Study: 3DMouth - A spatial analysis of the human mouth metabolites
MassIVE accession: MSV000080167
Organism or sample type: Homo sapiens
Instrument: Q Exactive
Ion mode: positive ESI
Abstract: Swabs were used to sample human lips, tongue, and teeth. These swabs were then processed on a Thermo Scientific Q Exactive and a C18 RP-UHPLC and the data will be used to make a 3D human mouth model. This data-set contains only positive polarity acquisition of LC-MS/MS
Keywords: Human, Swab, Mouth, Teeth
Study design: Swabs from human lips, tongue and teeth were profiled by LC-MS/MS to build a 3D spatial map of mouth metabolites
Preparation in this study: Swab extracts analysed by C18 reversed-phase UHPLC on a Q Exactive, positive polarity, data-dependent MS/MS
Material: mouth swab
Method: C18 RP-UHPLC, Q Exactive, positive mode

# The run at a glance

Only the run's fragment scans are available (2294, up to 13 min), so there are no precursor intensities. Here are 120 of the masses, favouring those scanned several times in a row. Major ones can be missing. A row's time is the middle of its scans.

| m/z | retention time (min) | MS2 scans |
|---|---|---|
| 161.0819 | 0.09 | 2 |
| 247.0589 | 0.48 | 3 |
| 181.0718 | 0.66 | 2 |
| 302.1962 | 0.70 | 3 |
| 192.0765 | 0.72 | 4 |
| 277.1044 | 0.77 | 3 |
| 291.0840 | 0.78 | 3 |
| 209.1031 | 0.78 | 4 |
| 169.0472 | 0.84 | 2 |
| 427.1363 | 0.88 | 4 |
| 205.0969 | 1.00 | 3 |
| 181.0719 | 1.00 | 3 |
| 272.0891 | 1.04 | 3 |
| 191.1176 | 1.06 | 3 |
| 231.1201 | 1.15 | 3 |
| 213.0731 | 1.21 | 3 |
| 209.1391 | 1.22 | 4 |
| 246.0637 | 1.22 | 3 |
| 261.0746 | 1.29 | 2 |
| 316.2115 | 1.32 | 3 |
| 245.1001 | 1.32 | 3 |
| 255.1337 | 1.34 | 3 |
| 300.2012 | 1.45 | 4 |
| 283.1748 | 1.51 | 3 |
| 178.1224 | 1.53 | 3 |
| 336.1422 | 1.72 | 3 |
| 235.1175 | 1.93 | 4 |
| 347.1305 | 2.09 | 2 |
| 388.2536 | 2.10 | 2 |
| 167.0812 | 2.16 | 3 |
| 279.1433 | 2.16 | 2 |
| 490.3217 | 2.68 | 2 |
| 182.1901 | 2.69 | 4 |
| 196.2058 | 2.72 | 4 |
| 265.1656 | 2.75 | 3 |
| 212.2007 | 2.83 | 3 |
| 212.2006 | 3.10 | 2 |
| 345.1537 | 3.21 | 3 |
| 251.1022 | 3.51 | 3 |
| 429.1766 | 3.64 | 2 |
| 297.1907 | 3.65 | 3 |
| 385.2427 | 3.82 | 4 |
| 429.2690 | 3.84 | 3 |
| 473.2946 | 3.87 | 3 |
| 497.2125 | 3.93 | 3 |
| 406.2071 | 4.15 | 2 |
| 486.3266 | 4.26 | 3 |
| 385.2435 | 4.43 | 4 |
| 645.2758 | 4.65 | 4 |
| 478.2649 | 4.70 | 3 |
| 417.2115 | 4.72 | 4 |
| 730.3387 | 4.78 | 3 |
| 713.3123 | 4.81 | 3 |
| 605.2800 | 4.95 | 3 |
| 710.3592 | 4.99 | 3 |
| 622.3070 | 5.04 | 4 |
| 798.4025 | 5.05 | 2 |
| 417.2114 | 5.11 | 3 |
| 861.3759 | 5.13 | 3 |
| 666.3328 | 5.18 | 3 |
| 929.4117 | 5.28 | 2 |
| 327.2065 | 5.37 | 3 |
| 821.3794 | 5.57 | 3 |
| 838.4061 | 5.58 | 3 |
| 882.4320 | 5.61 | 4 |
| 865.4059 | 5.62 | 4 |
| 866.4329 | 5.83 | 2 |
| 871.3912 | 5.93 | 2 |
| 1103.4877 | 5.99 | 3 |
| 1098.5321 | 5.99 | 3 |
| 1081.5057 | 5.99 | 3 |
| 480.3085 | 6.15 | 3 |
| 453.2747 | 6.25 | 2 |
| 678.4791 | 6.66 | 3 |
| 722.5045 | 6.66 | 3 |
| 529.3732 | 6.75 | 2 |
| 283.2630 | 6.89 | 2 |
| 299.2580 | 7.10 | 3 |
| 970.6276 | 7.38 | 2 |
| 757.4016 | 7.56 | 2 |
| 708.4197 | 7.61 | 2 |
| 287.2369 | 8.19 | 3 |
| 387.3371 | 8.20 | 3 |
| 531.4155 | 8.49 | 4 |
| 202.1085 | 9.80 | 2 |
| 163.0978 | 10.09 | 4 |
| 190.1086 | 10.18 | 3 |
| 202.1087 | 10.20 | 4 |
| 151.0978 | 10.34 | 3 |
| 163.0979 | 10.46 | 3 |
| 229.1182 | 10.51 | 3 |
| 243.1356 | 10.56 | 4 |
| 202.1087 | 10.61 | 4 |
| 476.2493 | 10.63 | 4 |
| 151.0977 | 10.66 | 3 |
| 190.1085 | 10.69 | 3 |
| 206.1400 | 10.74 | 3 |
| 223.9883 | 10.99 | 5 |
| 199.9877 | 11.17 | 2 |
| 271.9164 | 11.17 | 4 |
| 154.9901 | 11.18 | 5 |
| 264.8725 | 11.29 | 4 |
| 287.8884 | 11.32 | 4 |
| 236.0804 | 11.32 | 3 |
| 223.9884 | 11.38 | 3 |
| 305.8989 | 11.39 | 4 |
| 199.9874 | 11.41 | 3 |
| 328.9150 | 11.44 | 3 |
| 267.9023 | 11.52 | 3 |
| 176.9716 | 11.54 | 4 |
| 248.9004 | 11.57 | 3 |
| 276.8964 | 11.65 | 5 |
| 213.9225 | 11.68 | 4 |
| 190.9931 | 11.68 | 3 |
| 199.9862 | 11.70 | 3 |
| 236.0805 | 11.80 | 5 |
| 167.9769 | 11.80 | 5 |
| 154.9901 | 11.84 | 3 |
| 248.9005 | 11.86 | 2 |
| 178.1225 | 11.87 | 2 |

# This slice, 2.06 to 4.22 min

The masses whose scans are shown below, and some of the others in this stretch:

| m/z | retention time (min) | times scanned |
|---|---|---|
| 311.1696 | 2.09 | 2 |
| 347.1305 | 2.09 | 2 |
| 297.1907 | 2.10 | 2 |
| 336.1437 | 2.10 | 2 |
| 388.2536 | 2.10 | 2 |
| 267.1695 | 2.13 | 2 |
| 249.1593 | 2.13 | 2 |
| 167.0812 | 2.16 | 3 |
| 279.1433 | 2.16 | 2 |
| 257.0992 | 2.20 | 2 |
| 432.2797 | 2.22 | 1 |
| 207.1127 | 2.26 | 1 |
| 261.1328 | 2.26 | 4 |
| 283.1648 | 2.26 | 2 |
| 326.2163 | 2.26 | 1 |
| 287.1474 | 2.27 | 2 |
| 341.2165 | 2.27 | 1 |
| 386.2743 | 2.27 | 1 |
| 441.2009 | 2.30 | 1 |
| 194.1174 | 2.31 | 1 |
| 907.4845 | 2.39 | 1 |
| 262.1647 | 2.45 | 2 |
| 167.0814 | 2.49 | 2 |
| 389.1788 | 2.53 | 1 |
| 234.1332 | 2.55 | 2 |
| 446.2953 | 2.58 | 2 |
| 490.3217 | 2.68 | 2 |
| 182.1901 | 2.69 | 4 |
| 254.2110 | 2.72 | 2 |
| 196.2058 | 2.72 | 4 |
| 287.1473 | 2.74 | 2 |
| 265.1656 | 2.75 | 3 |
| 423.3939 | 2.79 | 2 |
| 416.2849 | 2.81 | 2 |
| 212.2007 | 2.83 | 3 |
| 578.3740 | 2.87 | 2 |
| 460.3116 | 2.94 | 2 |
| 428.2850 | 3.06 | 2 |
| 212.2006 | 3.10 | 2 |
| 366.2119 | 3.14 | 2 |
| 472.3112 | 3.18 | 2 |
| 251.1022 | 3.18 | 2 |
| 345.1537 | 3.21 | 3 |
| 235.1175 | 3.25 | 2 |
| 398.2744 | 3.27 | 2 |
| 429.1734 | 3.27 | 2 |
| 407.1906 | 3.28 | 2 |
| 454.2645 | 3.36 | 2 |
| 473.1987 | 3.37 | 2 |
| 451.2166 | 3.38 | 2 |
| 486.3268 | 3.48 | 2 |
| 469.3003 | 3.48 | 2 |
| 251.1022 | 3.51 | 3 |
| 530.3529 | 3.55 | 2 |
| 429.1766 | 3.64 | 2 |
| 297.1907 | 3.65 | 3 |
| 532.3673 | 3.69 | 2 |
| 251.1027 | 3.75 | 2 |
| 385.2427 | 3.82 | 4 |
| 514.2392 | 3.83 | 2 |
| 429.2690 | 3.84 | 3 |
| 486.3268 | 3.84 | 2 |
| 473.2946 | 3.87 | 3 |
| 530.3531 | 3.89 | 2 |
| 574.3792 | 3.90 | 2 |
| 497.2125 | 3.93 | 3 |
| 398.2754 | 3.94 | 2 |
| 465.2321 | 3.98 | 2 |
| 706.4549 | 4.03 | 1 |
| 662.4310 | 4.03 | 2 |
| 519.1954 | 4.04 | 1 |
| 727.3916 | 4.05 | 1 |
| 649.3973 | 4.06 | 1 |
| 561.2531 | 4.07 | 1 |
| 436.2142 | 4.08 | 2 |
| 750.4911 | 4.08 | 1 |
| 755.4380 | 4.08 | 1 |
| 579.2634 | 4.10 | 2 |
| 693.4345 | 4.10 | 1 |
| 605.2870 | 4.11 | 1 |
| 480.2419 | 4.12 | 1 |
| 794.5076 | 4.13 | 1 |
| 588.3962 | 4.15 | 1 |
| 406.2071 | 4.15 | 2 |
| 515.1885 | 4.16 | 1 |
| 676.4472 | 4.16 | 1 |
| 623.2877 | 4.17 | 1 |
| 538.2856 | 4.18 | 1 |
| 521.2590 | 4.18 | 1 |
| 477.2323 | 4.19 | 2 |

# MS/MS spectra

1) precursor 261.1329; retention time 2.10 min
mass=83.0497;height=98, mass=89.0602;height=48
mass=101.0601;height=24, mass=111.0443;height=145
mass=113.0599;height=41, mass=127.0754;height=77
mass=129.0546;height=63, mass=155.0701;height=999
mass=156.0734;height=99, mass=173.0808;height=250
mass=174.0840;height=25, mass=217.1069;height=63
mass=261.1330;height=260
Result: Likely magnesium adduct ion: MgC12H19N3O2+.

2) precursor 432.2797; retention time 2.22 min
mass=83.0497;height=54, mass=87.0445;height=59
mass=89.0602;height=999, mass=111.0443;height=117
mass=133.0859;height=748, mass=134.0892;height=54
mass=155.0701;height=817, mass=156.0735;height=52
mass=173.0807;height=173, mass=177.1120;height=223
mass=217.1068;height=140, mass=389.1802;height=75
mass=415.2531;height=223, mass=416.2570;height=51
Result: [M+NH4]+ of C18H38O10, probably Nonaethylene glycol, OCCOCCOCCOCCOCCOCCOCCOCCOCCO.
Peak formulas, by exact mass: m/z 83.0497 C5H7O+; m/z 87.0445 C4H7O2+; m/z 89.0602 C4H9O2+ (*CCOCCO); m/z 111.0443 C6H7O2+; m/z 173.0807 C8H13O4+; m/z 177.1120 C8H17O4+ (*CCOCCOCCOCCO); m/z 217.1068 C10H17O5+; m/z 415.2531 C18H39O10+ (loss of NH3)
Candidates for C18H38O10 [M+NH4]+, with the chance of each: Nonaethylene glycol, OCCOCCOCCOCCOCCOCCOCCOCCOCCO, p=83%; something else, p=17%

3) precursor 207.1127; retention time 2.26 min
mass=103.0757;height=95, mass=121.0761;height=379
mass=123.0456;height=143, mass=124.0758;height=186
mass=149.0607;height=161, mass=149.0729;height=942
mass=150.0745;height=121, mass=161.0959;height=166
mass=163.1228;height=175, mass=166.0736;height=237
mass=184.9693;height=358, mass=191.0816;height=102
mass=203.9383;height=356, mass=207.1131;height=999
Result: Ion formula C11H15N2O2+; adduct and structure open. A better scan would help confirm this.

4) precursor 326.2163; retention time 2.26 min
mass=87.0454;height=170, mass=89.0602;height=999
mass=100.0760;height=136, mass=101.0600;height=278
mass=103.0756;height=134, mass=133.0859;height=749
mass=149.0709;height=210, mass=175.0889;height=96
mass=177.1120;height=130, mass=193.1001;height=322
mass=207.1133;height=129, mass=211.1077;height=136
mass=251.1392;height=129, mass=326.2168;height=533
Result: Ion C14H32NO7+, likely [M+NH4]+ of C14H28O7; structure open. A better scan would help confirm this.
Peak formulas, by exact mass: m/z 89.0602 C4H9O2+; m/z 101.0600 C5H9O2+; m/z 103.0756 C5H11O2+; m/z 177.1120 C8H17O4+; m/z 326.2168 C14H32NO7+ (precursor)
Candidates for C14H28O7 [M+NH4]+, with the chance of each: CCOC(=O)CCOCCOCCOCCOCCOC, p=18%; something else, p=82%

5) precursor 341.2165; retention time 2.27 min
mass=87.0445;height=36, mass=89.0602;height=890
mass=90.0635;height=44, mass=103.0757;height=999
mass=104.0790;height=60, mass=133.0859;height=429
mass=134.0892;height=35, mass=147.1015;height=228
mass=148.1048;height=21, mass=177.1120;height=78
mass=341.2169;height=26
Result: Tentatively COCCOCCOCCOCCOCCOCCOCCO or a related isomer (C15H32O8, [M+H]+). Class: Organooxygen compounds.
Peak formulas, by exact mass: m/z 89.0602 C4H9O2+; m/z 103.0757 C5H11O2+; m/z 147.1015 C7H15O3+; m/z 177.1120 C8H17O4+; m/z 341.2169 C15H33O8+ (precursor)
Candidates for C15H32O8 [M+H]+, with the chance of each: COCCOCCOCCOCCOCCOCCOCCO, p=41%; something else, p=59%

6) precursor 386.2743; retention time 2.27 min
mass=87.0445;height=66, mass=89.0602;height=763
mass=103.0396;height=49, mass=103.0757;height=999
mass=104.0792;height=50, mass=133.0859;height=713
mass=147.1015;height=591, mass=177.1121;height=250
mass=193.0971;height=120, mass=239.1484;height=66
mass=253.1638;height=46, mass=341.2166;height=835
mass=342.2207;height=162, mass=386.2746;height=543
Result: Tentative composition C17H40NO8+.
Peak formulas, by exact mass: m/z 87.0445 C4H7O2+; m/z 89.0602 C4H9O2+; m/z 103.0396 C4H7O3+; m/z 103.0757 C5H11O2+; m/z 147.1015 C7H15O3+; m/z 177.1121 C8H17O4+; m/z 239.1484 C10H23O6+; m/z 253.1638 C11H25O6+; m/z 341.2166 C15H33O8+ (loss of C2H7N); m/z 386.2746 C17H40NO8+ (precursor)

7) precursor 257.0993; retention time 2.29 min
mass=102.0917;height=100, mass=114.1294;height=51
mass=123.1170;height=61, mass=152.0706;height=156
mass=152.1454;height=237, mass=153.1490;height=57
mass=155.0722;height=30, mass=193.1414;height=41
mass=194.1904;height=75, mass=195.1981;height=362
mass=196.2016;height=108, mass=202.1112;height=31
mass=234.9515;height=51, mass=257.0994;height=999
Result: Ion formula C10H18NaO6+; adduct and structure open. Another ion of the same compound would help confirm this.

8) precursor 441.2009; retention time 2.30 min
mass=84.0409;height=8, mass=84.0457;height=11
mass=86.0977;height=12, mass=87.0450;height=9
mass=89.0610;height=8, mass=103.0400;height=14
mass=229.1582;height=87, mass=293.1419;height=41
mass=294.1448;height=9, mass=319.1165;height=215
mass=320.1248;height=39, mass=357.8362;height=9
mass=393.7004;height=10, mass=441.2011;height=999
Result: Ion C23H26N6NaO2+, likely [M+Na]+ of C23H26N6O2; structure open. Another ion of the same compound would help confirm this.
Peak formulas, by exact mass: m/z 87.0450 C4H7O2+; m/z 229.1582 C16H21O+; m/z 319.1165 C16H16N4NaO2+; m/z 320.1248 C16H17N4NaO2+•; m/z 441.2011 C23H26N6NaO2+ (precursor)

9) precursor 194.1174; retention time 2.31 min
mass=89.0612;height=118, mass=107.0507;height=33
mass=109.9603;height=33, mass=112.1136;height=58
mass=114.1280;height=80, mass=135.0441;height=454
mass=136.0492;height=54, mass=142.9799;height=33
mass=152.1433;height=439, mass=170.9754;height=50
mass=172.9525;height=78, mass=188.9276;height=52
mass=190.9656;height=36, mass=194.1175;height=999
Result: Ion formula C11H16NO2+; adduct and structure open.

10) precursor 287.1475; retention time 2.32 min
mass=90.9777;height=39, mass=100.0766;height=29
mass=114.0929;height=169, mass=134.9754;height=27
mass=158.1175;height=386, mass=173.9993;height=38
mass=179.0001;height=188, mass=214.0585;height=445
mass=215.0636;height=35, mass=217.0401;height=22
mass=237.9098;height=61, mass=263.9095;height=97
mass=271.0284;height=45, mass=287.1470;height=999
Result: Tentative composition C13H20N4NaO2+. Another ion of the same compound would help confirm this.
Peak formulas, by exact mass: m/z 100.0766 C5H10NO+; m/z 158.1175 C8H16NO2+; m/z 214.0585 C9H9N3NaO2+ (loss of C4H11N); m/z 287.1470 C13H20N4NaO2+ (precursor)

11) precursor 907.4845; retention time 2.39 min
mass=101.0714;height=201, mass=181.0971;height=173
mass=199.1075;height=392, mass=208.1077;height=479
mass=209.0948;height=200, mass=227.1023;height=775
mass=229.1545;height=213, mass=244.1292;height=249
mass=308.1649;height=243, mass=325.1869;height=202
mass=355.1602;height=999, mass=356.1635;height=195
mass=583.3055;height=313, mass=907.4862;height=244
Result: Ion C41H67N10O13+, likely [M+H]+ of C41H66N10O13; structure open.
Peak formulas, by exact mass: m/z 101.0714 C4H9N2O+; m/z 181.0971 C9H13N2O2+; m/z 199.1075 C9H15N2O3+; m/z 208.1077 C10H14N3O2+; m/z 209.0948 C13H11N3+•; m/z 227.1023 C10H15N2O4+; m/z 229.1545 C11H21N2O3+; m/z 244.1292 C10H18N3O4+; m/z 308.1649 C20H22NO2+; m/z 907.4862 C41H67N10O13+ (precursor)

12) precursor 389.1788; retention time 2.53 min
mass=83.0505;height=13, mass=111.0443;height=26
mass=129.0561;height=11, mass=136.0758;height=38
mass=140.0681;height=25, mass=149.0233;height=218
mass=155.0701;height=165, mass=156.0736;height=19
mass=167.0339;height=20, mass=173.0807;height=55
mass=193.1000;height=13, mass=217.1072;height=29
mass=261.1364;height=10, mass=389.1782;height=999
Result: Ion C16H30NaO9+, likely [M+Na]+ of C16H30O9; structure open. Another ion of the same compound would help confirm this.
Peak formulas, by exact mass: m/z 111.0443 C6H7O2+; m/z 149.0233 C8H5O3+; m/z 167.0339 C8H7O4+; m/z 173.0807 C8H13O4+; m/z 217.1072 C10H17O5+; m/z 389.1782 C16H30NaO9+ (precursor)

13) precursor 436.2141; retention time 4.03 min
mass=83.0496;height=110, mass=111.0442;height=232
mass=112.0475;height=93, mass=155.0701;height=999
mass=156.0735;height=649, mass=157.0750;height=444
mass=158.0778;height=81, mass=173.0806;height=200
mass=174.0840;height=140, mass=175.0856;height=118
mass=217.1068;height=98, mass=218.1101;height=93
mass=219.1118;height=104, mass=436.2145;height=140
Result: Likely magnesium adduct ion: MgC16H34N3O9+.

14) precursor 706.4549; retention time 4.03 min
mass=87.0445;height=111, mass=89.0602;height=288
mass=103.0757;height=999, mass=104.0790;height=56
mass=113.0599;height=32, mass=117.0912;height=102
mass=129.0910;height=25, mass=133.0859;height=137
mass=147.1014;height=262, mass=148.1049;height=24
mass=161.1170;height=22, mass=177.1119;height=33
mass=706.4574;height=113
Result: Tentative composition C32H68NO15+.
Peak formulas, by exact mass: m/z 87.0445 C4H7O2+; m/z 89.0602 C4H9O2+; m/z 103.0757 C5H11O2+; m/z 117.0912 C6H13O2+; m/z 147.1014 C7H15O3+; m/z 706.4574 C32H68NO15+ (precursor)

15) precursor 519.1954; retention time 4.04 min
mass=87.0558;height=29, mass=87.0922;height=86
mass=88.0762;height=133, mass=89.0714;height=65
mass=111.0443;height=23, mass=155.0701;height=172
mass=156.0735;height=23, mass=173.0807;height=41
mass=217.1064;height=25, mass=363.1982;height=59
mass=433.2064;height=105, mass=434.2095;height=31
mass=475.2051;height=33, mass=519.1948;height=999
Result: Mass differences fit CO2 to 475.2051. By mass alone: 89.0714 C3H9N2O+, 88.0762 C4H10NO+, 87.0922 C4H11N2+, 87.0558 C3H7N2O+. Ranked ion formulas (unconfirmed): C29H31N2O5S+, score 0.08.

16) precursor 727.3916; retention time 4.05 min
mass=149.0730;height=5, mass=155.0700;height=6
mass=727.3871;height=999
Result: Tentative composition C32H64KO15+. Another ion of the same compound would help confirm this.
Peak formulas, by exact mass: m/z 149.0730 C8H14K+; m/z 727.3871 C32H64KO15+ (precursor)

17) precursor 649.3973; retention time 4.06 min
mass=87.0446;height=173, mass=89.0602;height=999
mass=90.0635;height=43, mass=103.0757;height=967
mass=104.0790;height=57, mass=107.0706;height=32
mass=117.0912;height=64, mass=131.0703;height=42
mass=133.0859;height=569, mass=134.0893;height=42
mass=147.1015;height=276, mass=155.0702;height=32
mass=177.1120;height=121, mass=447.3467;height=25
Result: [M+H]+ of C29H60O15; best candidate, uncertain: COCCOCCOCCOCCOCCOCCOCCOCCOCCOCCOCCOCCOCCOCCO.
Peak formulas, by exact mass: m/z 87.0446 C4H7O2+; m/z 89.0602 C4H9O2+; m/z 103.0757 C5H11O2+; m/z 117.0912 C6H13O2+; m/z 131.0703 C6H11O3+; m/z 147.1015 C7H15O3+; m/z 177.1120 C8H17O4+
Candidates for C29H60O15 [M+H]+, with the chance of each: COCCOCCOCCOCCOCCOCCOCCOCCOCCOCCOCCOCCOCCOCCO, p=56%; something else, p=44%

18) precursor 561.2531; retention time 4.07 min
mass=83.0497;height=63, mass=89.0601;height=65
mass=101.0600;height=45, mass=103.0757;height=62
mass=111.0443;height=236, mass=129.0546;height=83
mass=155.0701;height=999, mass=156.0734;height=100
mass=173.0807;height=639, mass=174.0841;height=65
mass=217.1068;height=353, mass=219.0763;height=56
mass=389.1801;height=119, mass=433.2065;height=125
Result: Ion C24H42NaO13+, likely [M+Na]+ of C24H42O13; structure open. Another ion of the same compound would help confirm this.
Peak formulas, by exact mass: m/z 83.0497 C5H7O+; m/z 89.0601 C4H9O2+; m/z 101.0600 C5H9O2+; m/z 103.0757 C5H11O2+; m/z 111.0443 C6H7O2+; m/z 129.0546 C6H9O3+; m/z 173.0807 C8H13O4+; m/z 217.1068 C10H17O5+

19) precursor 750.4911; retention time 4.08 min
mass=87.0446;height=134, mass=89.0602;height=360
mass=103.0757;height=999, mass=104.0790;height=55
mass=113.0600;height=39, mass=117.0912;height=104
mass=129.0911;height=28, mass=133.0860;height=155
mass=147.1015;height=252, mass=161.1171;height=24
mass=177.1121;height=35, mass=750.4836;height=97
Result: By mass alone: 103.0757 C5H11O2+, 89.0602 C4H9O2+, 87.0446 C4H7O2+. Commonly read as 89.0602 (polyethylene glycol unit), though other structures fit. Ranked ion formulas (unconfirmed): C38H73NO11P+, score 0.19.

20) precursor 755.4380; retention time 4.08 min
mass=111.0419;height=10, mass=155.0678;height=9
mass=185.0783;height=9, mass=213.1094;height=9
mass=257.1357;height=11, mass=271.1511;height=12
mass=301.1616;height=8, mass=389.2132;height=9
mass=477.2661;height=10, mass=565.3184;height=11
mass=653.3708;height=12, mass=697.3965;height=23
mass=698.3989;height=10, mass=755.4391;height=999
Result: Ion C34H68NaO16+, likely [M+Na]+ of C34H68O16; structure open.
Peak formulas, by exact mass: m/z 111.0419 C4H8NaO2+; m/z 185.0783 C7H14NaO4+; m/z 213.1094 C9H18NaO4+; m/z 257.1357 C11H22NaO5+; m/z 271.1511 C12H24NaO5+; m/z 301.1616 C13H26NaO6+; m/z 477.2661 C21H42NaO10+; m/z 565.3184 C25H50NaO12+; m/z 653.3708 C29H58NaO14+; m/z 697.3965 C31H62NaO15+ (loss of C3H6O); m/z 755.4391 C34H68NaO16+ (precursor)
Candidates for C34H68O16 [M+Na]+, with the chance of each: C=CCOCCOCCOCCOCCOCCOCCOCCOCCOCCOCCOCCOCCOCCOCCOCCOC, p=41%; C=COCCCOCCOCCOCCOCCOCCOCCOCCOCCOCCOCCOCCOCCOCCOCCOC, p=3%; something else, p=56%

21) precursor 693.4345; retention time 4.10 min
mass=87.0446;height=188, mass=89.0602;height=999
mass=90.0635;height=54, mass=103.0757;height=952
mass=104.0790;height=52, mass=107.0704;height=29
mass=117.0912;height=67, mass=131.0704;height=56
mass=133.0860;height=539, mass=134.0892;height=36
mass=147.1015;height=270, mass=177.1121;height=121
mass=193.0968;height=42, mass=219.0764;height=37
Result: By mass alone: 103.0757 C5H11O2+, 89.0602 C4H9O2+, 87.0446 C4H7O2+. Commonly read as 89.0602 (polyethylene glycol unit), though other structures fit.

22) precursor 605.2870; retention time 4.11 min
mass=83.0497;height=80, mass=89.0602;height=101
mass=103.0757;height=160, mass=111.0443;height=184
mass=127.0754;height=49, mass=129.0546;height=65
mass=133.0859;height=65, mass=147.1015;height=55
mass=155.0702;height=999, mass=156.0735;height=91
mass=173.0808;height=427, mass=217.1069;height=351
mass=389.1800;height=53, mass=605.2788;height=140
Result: By mass alone: 103.0757 C5H11O2+, 89.0602 C4H9O2+, 83.0497 C5H7O+.

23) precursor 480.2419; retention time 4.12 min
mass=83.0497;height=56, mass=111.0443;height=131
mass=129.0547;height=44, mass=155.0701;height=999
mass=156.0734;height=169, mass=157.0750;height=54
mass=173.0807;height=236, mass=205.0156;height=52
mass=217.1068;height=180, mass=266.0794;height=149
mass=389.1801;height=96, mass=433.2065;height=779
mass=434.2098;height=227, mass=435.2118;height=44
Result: Tentative composition C21H38NO11+.
Peak formulas, by exact mass: m/z 83.0497 C5H7O+; m/z 111.0443 C6H7O2+; m/z 129.0547 C6H9O3+; m/z 173.0807 C8H13O4+; m/z 217.1068 C10H17O5+; m/z 389.1801 C18H29O9+ (loss of C3H9NO2); m/z 433.2065 C20H33O10+ (loss of CH5NO)

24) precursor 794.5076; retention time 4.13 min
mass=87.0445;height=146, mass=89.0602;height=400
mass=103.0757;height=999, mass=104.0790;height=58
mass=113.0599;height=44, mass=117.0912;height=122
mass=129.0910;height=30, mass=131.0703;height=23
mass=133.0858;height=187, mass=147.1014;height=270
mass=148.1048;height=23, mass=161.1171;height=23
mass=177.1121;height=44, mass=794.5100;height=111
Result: Tentative composition C36H76NO17+.
Peak formulas, by exact mass: m/z 87.0445 C4H7O2+; m/z 89.0602 C4H9O2+; m/z 103.0757 C5H11O2+; m/z 113.0599 C6H9O2+; m/z 117.0912 C6H13O2+; m/z 147.1014 C7H15O3+; m/z 177.1121 C8H17O4+; m/z 794.5100 C36H76NO17+ (precursor)
Candidates for C36H72O17 [M+NH4]+, with the chance of each: C=CCOCCOCCOCCOCCOCCOCCOCCOCCOCCOCCOCCOCCOCCOCCOCCOCCOC, p=39%; C=COCCCOCCOCCOCCOCCOCCOCCOCCOCCOCCOCCOCCOCCOCCOCCOCCOC, p=6%; something else, p=55%

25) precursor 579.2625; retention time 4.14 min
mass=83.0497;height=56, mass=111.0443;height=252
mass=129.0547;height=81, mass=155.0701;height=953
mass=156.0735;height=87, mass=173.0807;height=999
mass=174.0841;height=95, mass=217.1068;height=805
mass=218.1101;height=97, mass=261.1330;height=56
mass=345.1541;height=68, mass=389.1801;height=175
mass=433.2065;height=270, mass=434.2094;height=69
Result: Ion C26H43O14+, likely [M+H]+ of C26H42O14; structure open.
Peak formulas, by exact mass: m/z 83.0497 C5H7O+; m/z 111.0443 C6H7O2+; m/z 129.0547 C6H9O3+; m/z 173.0807 C8H13O4+; m/z 217.1068 C10H17O5+; m/z 261.1330 C12H21O6+; m/z 345.1541 C16H25O8+; m/z 389.1801 C18H29O9+; m/z 433.2065 C20H33O10+
Candidates for C26H42O14 [M+H]+, with the chance of each: O=C(O)CCCCC(=O)OCCOCCOC(=O)CCCCC(=O)OCCOCCOC(=O)CCCCC(=O)O (in silico), p=18%; something else, p=82%

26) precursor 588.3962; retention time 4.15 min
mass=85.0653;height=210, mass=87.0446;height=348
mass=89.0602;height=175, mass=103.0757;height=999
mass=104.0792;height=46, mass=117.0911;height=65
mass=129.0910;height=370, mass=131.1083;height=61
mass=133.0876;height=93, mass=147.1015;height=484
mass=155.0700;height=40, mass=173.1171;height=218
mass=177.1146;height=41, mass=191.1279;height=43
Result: Ion C27H58NO12+, likely [M+NH4]+ of C27H54O12; structure open.
Peak formulas, by exact mass: m/z 85.0653 C5H9O+; m/z 87.0446 C4H7O2+; m/z 89.0602 C4H9O2+; m/z 103.0757 C5H11O2+; m/z 117.0911 C6H13O2+; m/z 129.0910 C7H13O2+; m/z 147.1015 C7H15O3+; m/z 173.1171 C9H17O3+; m/z 191.1279 C9H19O4+

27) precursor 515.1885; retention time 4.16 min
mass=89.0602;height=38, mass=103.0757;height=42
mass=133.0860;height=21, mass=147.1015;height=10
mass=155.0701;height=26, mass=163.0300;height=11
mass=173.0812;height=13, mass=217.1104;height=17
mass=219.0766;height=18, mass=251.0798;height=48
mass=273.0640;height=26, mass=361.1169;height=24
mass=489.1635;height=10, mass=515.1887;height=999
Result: Ion formula C22H36KO11+; adduct and structure open. Another ion of the same compound would help confirm this.

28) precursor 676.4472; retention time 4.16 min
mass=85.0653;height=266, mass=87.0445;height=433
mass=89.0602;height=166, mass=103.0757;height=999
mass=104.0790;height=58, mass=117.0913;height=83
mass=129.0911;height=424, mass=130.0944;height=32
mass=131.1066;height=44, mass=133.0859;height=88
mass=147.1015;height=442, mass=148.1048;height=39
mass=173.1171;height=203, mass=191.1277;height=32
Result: Ion C31H66NO14+, likely [M+NH4]+ of C31H62O14; structure open.
Peak formulas, by exact mass: m/z 85.0653 C5H9O+; m/z 87.0445 C4H7O2+; m/z 89.0602 C4H9O2+; m/z 103.0757 C5H11O2+; m/z 117.0913 C6H13O2+; m/z 129.0911 C7H13O2+; m/z 131.1066 C7H15O2+; m/z 147.1015 C7H15O3+; m/z 173.1171 C9H17O3+

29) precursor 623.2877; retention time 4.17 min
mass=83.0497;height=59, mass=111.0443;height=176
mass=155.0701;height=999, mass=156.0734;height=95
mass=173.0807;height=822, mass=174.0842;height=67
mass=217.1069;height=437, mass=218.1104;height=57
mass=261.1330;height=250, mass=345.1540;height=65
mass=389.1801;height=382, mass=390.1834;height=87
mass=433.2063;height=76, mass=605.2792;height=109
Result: Ion C28H47O15+, likely [M+H]+ of C28H46O15; structure open.
Peak formulas, by exact mass: m/z 83.0497 C5H7O+; m/z 111.0443 C6H7O2+; m/z 173.0807 C8H13O4+; m/z 217.1069 C10H17O5+; m/z 261.1330 C12H21O6+; m/z 345.1540 C16H25O8+; m/z 389.1801 C18H29O9+; m/z 433.2063 C20H33O10+; m/z 605.2792 C28H45O14+ (loss of H2O)

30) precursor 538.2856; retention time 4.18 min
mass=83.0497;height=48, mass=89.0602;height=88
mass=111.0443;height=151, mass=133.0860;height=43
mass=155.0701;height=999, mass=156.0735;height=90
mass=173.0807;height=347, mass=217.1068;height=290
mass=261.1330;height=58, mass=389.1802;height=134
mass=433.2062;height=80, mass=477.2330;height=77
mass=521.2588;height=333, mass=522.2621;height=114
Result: Ion C24H44NO12+, likely [M+NH4]+ of C24H40O12; structure open.
Peak formulas, by exact mass: m/z 83.0497 C5H7O+; m/z 89.0602 C4H9O2+; m/z 111.0443 C6H7O2+; m/z 173.0807 C8H13O4+; m/z 217.1068 C10H17O5+; m/z 261.1330 C12H21O6+; m/z 389.1802 C18H29O9+; m/z 433.2062 C20H33O10+; m/z 477.2330 C22H37O11+ (loss of C2H7NO); m/z 521.2588 C24H41O12+ (loss of NH3)

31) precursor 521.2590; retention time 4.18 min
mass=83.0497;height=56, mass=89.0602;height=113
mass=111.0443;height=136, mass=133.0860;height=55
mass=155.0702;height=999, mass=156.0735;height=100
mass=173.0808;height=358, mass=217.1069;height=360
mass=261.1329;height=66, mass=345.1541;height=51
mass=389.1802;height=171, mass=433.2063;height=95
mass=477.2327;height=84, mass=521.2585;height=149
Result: Appears at about the same time as scan 30, and together they fit one molecule, C24H40O12, as [M+NH4]+ there and [M+H]+ here. That would make the ion C24H41O12+.
Peak formulas, by exact mass: m/z 83.0497 C5H7O+; m/z 89.0602 C4H9O2+; m/z 111.0443 C6H7O2+; m/z 173.0808 C8H13O4+; m/z 217.1069 C10H17O5+; m/z 261.1329 C12H21O6+; m/z 345.1541 C16H25O8+; m/z 389.1802 C18H29O9+; m/z 433.2063 C20H33O10+ (loss of C4H8O2); m/z 477.2327 C22H37O11+ (loss of C2H4O); m/z 521.2585 C24H41O12+ (precursor)

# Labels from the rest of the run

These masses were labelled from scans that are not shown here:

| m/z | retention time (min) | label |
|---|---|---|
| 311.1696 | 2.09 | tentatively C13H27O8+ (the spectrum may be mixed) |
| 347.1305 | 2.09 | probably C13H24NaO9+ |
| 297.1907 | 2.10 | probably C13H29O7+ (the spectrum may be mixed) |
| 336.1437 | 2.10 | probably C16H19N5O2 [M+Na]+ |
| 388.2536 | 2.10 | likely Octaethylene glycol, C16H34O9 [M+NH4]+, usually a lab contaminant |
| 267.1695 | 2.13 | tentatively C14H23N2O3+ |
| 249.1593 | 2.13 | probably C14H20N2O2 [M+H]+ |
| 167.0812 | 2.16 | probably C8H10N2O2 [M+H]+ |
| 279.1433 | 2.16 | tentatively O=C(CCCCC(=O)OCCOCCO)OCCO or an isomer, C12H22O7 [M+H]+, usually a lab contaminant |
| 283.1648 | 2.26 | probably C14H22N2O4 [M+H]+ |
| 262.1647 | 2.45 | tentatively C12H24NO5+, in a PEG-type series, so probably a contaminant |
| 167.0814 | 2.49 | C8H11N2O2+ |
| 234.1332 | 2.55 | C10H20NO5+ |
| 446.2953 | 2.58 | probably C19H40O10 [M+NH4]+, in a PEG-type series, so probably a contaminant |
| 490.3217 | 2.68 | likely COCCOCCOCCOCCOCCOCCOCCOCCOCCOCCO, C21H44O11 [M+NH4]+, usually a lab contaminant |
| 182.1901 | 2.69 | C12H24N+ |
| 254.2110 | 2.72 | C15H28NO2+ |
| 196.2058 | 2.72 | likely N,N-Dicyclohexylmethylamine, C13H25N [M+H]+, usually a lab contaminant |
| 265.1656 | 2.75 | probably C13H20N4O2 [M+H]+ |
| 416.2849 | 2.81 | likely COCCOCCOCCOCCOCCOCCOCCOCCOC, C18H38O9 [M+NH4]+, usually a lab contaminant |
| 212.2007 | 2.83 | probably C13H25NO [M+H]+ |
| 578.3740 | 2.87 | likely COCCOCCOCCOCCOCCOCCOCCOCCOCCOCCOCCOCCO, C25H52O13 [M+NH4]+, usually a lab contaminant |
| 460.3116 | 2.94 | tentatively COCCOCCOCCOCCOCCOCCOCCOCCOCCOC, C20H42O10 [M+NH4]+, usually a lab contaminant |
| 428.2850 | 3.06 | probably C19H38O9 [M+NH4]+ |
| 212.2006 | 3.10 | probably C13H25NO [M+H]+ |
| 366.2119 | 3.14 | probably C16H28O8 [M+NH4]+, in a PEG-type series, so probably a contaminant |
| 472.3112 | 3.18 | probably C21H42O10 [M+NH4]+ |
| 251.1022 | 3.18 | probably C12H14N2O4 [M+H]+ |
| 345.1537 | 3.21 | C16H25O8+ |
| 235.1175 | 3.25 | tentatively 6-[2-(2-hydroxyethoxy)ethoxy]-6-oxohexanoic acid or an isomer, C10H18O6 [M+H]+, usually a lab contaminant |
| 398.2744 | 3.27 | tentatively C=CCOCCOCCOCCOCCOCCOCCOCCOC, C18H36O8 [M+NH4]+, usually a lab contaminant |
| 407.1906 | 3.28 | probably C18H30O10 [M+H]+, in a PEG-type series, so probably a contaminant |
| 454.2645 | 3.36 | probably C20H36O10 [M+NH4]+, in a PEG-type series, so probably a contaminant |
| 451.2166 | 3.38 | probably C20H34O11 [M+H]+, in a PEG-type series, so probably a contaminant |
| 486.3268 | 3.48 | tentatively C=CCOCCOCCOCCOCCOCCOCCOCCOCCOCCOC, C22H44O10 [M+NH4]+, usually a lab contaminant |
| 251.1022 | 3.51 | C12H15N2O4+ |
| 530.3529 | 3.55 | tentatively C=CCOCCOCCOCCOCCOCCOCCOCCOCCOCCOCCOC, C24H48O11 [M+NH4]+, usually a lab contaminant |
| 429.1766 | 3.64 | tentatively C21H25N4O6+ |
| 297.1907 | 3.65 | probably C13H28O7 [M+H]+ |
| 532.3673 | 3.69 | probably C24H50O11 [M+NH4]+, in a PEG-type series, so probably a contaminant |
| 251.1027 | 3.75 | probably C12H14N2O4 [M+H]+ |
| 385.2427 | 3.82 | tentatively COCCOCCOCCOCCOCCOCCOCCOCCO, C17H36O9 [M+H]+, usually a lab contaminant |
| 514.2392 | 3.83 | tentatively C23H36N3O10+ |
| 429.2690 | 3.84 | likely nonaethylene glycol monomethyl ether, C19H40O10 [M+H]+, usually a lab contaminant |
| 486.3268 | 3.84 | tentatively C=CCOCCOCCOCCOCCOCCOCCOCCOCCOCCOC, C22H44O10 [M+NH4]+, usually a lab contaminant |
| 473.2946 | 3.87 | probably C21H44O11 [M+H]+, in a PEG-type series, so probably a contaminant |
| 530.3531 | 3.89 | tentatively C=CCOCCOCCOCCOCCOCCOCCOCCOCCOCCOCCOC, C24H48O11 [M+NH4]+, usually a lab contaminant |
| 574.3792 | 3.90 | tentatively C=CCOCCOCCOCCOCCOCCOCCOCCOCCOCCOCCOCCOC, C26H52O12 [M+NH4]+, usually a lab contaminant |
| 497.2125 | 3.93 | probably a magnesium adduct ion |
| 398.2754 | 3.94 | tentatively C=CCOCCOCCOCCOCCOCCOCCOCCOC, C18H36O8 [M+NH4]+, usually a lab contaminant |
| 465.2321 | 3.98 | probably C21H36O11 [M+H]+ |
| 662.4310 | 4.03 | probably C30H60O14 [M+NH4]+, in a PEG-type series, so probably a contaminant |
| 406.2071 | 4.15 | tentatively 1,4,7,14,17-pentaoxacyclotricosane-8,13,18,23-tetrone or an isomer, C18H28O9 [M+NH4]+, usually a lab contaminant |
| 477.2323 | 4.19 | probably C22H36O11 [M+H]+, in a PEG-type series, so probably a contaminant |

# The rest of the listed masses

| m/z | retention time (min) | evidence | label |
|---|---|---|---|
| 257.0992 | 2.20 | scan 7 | probably C10H18NaO6+ |
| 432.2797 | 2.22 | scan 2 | likely Nonaethylene glycol, C18H38O10 [M+NH4]+, usually a lab contaminant |
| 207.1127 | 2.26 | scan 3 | probably C11H15N2O2+ |
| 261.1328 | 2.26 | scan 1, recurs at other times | probably a magnesium adduct ion (perhaps background, or a peak's tail) |
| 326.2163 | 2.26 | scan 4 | probably C14H28O7 [M+NH4]+ |
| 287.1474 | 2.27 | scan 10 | tentatively C13H20N4NaO2+ |
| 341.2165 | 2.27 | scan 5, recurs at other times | tentatively COCCOCCOCCOCCOCCOCCOCCO or an isomer, C15H32O8 [M+H]+, usually a lab contaminant (perhaps background, or a peak's tail) |
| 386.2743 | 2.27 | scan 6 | tentatively C17H40NO8+ |
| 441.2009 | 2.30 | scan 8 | probably C23H26N6O2 [M+Na]+ |
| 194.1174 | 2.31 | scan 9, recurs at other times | probably C11H16NO2+ (perhaps background, or a peak's tail) |
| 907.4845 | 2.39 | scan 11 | probably C41H66N10O13 [M+H]+ |
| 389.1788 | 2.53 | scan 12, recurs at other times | probably C16H30O9 [M+Na]+ (perhaps background, or a peak's tail) |
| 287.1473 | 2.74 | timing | probably [M+Na]+ of the molecule that gives 265.1656 (C13H20N4O2) |
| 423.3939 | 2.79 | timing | probably [2M+H]+ of the molecule that gives 212.2007 (C13H25NO) |
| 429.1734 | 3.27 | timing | probably [M+Na]+ of the molecule that gives 407.1906 (C18H30O10), in a PEG-type series, so probably a contaminant |
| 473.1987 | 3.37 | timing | probably [M+Na]+ of the molecule that gives 451.2166 (C20H34O11), in a PEG-type series, so probably a contaminant |
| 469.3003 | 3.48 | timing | probably [M+H]+ of the molecule that gives 486.3268 (tentatively C=CCOCCOCCOCCOCCOCCOCCOCCOCCOCCOC), usually a lab contaminant |
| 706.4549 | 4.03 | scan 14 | tentatively C32H68NO15+, in a PEG-type series, so probably a contaminant |
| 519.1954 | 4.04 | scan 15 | unlabelled |
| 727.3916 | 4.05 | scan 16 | tentatively C32H64KO15+ |
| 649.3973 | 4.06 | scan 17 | tentatively COCCOCCOCCOCCOCCOCCOCCOCCOCCOCCOCCOCCOCCOCCO, C29H60O15 [M+H]+, usually a lab contaminant |
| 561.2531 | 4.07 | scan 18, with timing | probably C24H42O13 [M+Na]+, though it may just be [M+H-H2O]+ of the molecule that gives 579.2634 (C26H42O14) |
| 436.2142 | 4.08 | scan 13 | probably a magnesium adduct ion |
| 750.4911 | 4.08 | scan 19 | unlabelled |
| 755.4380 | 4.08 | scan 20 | probably C34H68O16 [M+Na]+ |
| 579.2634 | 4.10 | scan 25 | probably C26H42O14 [M+H]+ |
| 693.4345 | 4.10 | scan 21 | unlabelled |
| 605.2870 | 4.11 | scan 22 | unlabelled |
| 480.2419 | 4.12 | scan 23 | tentatively C21H38NO11+ |
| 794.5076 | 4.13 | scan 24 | tentatively C36H76NO17+, in a PEG-type series, so probably a contaminant |
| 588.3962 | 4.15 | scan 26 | probably C27H54O12 [M+NH4]+, in a PEG-type series, so probably a contaminant |
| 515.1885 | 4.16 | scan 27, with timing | probably [M+K]+ of the molecule that gives 477.2323 (C22H36O11), in a PEG-type series, so probably a contaminant |
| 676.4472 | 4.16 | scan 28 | probably C31H62O14 [M+NH4]+, in a PEG-type series, so probably a contaminant |
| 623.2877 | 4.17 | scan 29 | probably C28H46O15 [M+H]+ |
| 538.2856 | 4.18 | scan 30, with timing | probably [M+NH4]+ of the molecule that gives 521.2590 (C24H40O12), in a PEG-type series, so probably a contaminant |
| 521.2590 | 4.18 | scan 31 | probably C24H40O12 [M+H]+, in a PEG-type series, so probably a contaminant |

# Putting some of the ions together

- At 2.75 min, 2 masses probably come from one molecule, C13H20N4O2: 265.1656 [M+H]+ and 287.1473 [M+Na]+.
- At 2.83 min, 2 masses probably come from one molecule, C13H25NO: 212.2007 [M+H]+ and 423.3939 [2M+H]+.
- At 3.28 min, 2 masses probably come from one molecule, C18H30O10, in a PEG-type series, so probably a contaminant: 407.1906 [M+H]+ and 429.1734 [M+Na]+.
- At 3.38 min, 2 masses probably come from one molecule, C20H34O11, in a PEG-type series, so probably a contaminant: 451.2166 [M+H]+ and 473.1987 [M+Na]+.
- At 3.48 min, 2 masses probably come from one molecule, tentatively C=CCOCCOCCOCCOCCOCCOCCOCCOCCOCCOC (C22H44O10), usually a lab contaminant: 486.3268 [M+NH4]+ and 469.3003 [M+H]+.
- At 4.18 min, 2 masses probably come from one molecule, C24H40O12, in a PEG-type series, so probably a contaminant: 521.2590 [M+H]+ and 538.2856 [M+NH4]+.
- At 4.19 min, 2 masses probably come from one molecule, C22H36O11, in a PEG-type series, so probably a contaminant: 477.2323 [M+H]+ and 515.1885 [M+K]+.